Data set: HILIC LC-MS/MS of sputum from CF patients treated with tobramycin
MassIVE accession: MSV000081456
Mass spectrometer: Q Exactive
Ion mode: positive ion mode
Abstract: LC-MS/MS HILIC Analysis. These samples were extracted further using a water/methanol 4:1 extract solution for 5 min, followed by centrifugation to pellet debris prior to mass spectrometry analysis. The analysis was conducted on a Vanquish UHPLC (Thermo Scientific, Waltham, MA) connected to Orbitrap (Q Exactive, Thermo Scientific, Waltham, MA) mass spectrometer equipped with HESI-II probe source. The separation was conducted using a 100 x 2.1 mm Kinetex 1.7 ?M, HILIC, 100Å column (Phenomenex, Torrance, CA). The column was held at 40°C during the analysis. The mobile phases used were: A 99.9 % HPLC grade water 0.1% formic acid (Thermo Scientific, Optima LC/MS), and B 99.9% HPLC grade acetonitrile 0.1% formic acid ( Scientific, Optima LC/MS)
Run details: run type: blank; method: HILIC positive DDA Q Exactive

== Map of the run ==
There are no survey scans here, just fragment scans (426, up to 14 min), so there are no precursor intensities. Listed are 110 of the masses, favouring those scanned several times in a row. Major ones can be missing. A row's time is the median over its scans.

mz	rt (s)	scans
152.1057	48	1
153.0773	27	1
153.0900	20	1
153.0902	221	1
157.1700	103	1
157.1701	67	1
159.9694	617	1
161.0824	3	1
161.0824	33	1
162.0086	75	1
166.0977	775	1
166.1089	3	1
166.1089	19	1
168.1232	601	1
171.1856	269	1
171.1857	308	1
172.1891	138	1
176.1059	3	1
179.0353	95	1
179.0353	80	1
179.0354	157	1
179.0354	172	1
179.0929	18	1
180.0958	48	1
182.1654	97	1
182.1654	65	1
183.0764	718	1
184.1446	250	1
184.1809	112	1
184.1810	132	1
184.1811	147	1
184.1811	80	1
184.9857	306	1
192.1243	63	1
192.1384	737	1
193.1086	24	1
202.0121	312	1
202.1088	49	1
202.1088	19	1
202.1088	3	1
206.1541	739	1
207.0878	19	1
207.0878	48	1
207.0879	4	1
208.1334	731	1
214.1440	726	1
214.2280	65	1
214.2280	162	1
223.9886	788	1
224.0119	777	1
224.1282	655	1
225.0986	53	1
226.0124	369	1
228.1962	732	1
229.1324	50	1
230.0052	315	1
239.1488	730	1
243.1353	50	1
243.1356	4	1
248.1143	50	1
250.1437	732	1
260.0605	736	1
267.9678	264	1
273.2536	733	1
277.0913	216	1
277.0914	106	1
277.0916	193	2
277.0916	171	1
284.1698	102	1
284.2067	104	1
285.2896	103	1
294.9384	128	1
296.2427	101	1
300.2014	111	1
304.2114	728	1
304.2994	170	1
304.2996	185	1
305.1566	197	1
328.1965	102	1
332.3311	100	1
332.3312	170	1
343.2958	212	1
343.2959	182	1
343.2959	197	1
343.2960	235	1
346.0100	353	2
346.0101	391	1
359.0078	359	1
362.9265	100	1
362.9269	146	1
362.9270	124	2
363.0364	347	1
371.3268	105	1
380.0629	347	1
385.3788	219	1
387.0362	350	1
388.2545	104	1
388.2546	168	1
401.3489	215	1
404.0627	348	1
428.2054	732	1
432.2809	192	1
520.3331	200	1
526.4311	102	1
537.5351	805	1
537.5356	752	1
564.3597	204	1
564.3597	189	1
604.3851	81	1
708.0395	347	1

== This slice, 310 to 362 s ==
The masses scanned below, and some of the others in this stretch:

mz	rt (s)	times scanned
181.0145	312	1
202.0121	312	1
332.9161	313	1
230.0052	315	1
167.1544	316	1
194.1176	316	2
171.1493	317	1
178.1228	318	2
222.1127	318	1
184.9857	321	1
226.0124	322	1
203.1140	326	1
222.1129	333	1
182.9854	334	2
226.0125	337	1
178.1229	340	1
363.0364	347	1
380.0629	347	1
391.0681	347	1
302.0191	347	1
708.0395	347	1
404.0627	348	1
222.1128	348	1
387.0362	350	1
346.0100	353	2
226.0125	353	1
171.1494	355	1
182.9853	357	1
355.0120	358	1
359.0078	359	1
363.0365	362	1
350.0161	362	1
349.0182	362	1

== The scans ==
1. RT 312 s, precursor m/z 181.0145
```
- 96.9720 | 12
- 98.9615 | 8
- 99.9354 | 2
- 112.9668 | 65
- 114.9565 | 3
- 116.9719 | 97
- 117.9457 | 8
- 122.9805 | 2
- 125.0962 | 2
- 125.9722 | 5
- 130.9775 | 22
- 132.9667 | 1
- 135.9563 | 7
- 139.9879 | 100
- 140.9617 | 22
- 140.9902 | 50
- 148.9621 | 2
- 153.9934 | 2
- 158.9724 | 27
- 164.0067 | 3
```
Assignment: Likely inorganic or metal-containing ion. This scan alone may not settle the call.

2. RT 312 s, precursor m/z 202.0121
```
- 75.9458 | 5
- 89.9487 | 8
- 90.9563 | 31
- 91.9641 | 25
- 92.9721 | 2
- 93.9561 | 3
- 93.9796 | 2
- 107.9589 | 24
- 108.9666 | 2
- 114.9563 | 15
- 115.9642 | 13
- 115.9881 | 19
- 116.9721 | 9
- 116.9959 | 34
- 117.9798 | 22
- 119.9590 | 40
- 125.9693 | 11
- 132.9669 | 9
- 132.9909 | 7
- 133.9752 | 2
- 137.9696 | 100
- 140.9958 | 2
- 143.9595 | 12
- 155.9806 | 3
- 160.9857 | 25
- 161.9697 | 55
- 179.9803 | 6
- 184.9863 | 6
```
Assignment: Likely inorganic or metal-containing ion.

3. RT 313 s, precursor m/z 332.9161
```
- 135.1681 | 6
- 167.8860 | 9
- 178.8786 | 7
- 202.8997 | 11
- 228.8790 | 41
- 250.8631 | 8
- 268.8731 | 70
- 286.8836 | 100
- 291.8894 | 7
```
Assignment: Likely inorganic or metal-containing ion.

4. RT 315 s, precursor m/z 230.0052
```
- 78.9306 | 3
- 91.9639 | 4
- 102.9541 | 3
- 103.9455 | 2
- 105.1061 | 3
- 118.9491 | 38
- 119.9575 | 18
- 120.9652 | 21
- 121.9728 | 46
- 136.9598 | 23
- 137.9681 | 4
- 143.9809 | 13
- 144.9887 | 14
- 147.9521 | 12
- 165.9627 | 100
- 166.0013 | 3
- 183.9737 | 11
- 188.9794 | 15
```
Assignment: Likely inorganic or metal-containing ion.

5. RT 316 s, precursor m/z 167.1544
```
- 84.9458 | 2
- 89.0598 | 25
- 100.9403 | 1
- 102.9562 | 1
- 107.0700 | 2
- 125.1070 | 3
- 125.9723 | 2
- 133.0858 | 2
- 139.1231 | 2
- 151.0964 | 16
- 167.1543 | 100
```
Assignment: Tentative composition C10H19N2+. This scan alone may not settle the call.

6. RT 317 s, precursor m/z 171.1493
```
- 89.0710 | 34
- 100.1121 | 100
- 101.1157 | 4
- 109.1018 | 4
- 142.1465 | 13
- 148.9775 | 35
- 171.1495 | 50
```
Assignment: Likely formula C9H18N2O ([M+H]+, ion C9H19N2O+).
Ranked candidates for C9H18N2O [M+H]+: 2-amino-N-cyclohexylpropanamide, CC(N)C(=O)NC1CCCCC1 0.12; 1-Cyclohexyl-3-ethylurea, CCNC(=O)NC1CCCCC1 0.11; none of these 0.77
Peak formulas, by exact mass: m/z 89.0710 C3H9N2O+; m/z 100.1121 C6H14N+; m/z 109.1018 C8H13+; m/z 171.1495 precursor

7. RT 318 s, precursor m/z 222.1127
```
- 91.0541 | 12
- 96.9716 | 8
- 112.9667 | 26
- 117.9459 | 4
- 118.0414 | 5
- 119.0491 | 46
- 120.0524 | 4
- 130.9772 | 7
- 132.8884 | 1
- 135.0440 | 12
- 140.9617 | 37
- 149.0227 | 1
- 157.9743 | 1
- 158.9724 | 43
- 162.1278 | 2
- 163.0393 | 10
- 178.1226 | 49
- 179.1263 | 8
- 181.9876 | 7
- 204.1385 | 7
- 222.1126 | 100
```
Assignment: Tentative composition C12H16NO3+.

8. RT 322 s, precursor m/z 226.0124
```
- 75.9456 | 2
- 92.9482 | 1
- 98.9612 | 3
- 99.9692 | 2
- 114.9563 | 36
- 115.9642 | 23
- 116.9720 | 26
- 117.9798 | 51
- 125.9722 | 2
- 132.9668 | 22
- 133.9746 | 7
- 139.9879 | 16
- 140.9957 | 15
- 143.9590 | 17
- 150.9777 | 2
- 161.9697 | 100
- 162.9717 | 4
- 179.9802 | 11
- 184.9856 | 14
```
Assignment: Likely inorganic or metal-containing ion.

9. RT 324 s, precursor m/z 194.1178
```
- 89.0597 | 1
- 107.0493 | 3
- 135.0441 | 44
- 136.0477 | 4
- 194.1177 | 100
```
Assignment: Composition C11H16NO2+; not identified further.
Peak formulas, by exact mass: m/z 107.0493 C7H7O+; m/z 135.0441 C8H7O2+; m/z 194.1177 precursor

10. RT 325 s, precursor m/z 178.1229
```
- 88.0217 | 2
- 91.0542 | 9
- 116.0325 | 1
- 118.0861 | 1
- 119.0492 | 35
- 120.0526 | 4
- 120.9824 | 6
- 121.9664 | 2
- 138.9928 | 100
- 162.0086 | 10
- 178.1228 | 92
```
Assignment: Tentative composition C11H16NO+.

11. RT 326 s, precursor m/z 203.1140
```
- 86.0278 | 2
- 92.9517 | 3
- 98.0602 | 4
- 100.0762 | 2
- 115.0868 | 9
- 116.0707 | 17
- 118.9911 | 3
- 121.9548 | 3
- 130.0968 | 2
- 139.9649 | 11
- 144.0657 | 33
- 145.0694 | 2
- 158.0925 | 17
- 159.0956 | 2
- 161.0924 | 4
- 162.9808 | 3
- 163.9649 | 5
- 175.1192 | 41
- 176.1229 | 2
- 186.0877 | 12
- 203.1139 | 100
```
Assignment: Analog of Arg-C5:0 (CCCCC(=O)NC(CCCNC(=N)N)C(=O)O); mass difference -56.0626, -C4H8. Likely C7H14N4O3, observed as [M+H]+. Treat the relationship as a lead only.
Peak formulas, by exact mass: m/z 98.0602 C5H8NO+; m/z 100.0762 C5H10NO+; m/z 115.0868 C5H11N2O+; m/z 116.0707 C5H10NO2+; m/z 130.0968 C5H12N3O+; m/z 144.0657 C6H10NO3+; m/z 158.0925 C6H12N3O2+; m/z 175.1192 C6H15N4O2+; m/z 186.0877 C7H12N3O3+; m/z 203.1139 precursor

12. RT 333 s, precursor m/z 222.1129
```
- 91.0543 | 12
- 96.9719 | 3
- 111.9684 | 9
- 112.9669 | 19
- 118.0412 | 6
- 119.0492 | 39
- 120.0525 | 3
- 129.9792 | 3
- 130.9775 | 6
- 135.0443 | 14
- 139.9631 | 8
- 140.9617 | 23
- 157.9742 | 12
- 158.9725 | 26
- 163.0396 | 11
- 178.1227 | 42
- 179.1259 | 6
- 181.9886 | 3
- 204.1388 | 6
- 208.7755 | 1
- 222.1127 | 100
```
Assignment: Tentative composition C12H16NO3+.
Peak formulas, by exact mass: m/z 91.0543 C7H7+; m/z 118.0412 C8H6O+•; m/z 119.0492 C8H7O+; m/z 135.0443 C8H7O2+; m/z 163.0396 C9H7O3+; m/z 178.1227 C11H16NO+; m/z 222.1127 precursor

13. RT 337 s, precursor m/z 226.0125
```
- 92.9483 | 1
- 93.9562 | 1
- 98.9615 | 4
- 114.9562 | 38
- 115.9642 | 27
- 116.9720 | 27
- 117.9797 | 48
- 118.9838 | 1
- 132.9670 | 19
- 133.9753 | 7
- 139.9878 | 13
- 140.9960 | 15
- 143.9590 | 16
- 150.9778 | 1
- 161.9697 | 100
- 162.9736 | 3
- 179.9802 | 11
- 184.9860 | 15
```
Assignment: Likely inorganic or metal-containing ion.

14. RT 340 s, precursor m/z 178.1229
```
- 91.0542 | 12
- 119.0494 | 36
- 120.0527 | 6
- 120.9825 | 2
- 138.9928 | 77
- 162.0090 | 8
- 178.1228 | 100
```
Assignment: Composition C11H16NO+; not identified further.

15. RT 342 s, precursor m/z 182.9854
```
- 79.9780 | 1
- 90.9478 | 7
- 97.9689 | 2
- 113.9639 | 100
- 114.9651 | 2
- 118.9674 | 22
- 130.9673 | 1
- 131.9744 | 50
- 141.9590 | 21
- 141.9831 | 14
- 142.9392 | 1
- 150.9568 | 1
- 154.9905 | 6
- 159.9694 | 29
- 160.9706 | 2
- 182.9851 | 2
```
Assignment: Likely inorganic or metal-containing ion.

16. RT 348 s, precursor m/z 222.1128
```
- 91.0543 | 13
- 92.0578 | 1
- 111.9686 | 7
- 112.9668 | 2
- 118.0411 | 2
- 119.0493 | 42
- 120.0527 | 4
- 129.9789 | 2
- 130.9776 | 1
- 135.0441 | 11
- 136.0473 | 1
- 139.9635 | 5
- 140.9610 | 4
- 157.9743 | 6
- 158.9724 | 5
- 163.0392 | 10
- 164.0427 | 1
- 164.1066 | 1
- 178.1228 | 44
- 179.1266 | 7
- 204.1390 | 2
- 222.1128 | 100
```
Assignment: Composition C12H16NO3+; not identified further.
Peak formulas, by exact mass: m/z 91.0543 C7H7+; m/z 119.0493 C8H7O+; m/z 135.0441 C8H7O2+; m/z 163.0392 C9H7O3+; m/z 178.1228 C11H16NO+; m/z 222.1128 precursor

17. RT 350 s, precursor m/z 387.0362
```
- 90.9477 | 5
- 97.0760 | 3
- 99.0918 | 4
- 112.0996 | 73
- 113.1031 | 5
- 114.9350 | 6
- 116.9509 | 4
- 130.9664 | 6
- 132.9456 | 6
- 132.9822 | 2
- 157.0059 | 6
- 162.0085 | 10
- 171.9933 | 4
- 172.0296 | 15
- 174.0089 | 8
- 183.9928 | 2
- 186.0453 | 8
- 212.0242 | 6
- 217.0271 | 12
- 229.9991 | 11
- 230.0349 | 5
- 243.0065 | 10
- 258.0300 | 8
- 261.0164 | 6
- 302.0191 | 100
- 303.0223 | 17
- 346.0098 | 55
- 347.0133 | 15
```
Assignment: Probably not a sample metabolite as such: iron adduct ion, FeC14H19O9+.

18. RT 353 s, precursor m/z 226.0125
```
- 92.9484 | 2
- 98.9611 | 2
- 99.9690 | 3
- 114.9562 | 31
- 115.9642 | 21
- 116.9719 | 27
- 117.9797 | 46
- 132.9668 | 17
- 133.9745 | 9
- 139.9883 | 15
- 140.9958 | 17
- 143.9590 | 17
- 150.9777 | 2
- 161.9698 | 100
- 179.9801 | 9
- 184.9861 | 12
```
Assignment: Likely inorganic or metal-containing ion.

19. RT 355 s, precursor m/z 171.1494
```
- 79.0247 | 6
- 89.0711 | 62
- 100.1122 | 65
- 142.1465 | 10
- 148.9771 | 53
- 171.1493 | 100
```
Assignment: Likely formula C9H18N2O ([M+H]+, ion C9H19N2O+).
Ranked candidates for C9H18N2O [M+H]+: 2-amino-N-cyclohexylpropanamide, CC(N)C(=O)NC1CCCCC1 0.10; 1-Cyclohexyl-3-ethylurea, CCNC(=O)NC1CCCCC1 0.06; none of these 0.84
Peak formulas, by exact mass: m/z 89.0711 C3H9N2O+; m/z 100.1122 C6H14N+; m/z 171.1493 precursor

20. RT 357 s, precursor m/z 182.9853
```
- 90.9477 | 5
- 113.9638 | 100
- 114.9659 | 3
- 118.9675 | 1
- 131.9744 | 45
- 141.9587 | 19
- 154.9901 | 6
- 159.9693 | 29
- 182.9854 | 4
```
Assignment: Likely inorganic or metal-containing ion.

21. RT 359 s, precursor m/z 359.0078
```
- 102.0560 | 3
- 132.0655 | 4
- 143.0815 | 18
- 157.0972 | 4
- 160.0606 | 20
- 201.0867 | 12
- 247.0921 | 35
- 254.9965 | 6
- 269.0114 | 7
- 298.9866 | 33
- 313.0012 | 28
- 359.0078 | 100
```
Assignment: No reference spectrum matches. No confident formula. Losses from the precursor: CH2O2 to 313.0012, C2H4O2 to 298.9866. By mass alone: 157.0972 C7H13N2O2+, 143.0815 C6H11N2O2+, 132.0655 C5H10NO3+.

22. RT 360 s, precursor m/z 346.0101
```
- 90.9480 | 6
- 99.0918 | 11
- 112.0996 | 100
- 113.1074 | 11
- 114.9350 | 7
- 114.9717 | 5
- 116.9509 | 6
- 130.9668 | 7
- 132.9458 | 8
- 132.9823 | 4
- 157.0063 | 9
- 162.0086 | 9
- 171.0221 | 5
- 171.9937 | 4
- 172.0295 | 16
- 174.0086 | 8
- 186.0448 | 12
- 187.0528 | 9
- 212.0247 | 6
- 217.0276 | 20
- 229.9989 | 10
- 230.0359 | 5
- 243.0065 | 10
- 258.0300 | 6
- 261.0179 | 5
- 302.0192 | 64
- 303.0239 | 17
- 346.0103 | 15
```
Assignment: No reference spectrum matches. No confident formula. Losses from the precursor: CO2 to 302.0192. By mass alone: 113.1074 C6H13N2+, 99.0918 C5H11N2+.

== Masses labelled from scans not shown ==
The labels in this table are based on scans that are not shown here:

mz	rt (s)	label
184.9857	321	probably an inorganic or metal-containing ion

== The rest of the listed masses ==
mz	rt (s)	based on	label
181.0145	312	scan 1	probably an inorganic or metal-containing ion
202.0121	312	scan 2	probably an inorganic or metal-containing ion
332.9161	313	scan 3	probably an inorganic or metal-containing ion
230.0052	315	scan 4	probably an inorganic or metal-containing ion
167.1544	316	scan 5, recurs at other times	tentatively C10H19N2+ (perhaps background, or a peak's tail)
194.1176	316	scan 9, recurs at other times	C11H16NO2+ (perhaps background, or a peak's tail)
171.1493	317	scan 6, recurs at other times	probably C9H18N2O [M+H]+ (perhaps background, or a peak's tail)
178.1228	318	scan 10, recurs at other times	tentatively C11H16NO+ (perhaps background, or a peak's tail)
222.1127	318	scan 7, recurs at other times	tentatively C12H16NO3+ (perhaps background, or a peak's tail)
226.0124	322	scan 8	probably an inorganic or metal-containing ion
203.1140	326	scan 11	probably C7H14N4O3 [M+H]+
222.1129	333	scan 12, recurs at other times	tentatively C12H16NO3+ (perhaps background, or a peak's tail)
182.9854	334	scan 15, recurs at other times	probably an inorganic or metal-containing ion (perhaps background, or a peak's tail)
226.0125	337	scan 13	probably an inorganic or metal-containing ion
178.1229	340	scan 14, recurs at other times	probably C11H16NO+ (perhaps background, or a peak's tail)
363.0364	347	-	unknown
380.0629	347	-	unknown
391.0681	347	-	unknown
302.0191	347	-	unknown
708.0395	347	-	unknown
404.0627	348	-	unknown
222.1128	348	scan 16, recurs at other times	C12H16NO3+ (perhaps background, or a peak's tail)
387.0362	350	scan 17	probably an iron adduct ion
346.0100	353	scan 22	unknown
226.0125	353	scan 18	probably an inorganic or metal-containing ion
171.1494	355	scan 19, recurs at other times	probably C9H18N2O [M+H]+ (perhaps background, or a peak's tail)
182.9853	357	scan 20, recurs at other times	probably an inorganic or metal-containing ion (perhaps background, or a peak's tail)
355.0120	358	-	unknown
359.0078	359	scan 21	unknown
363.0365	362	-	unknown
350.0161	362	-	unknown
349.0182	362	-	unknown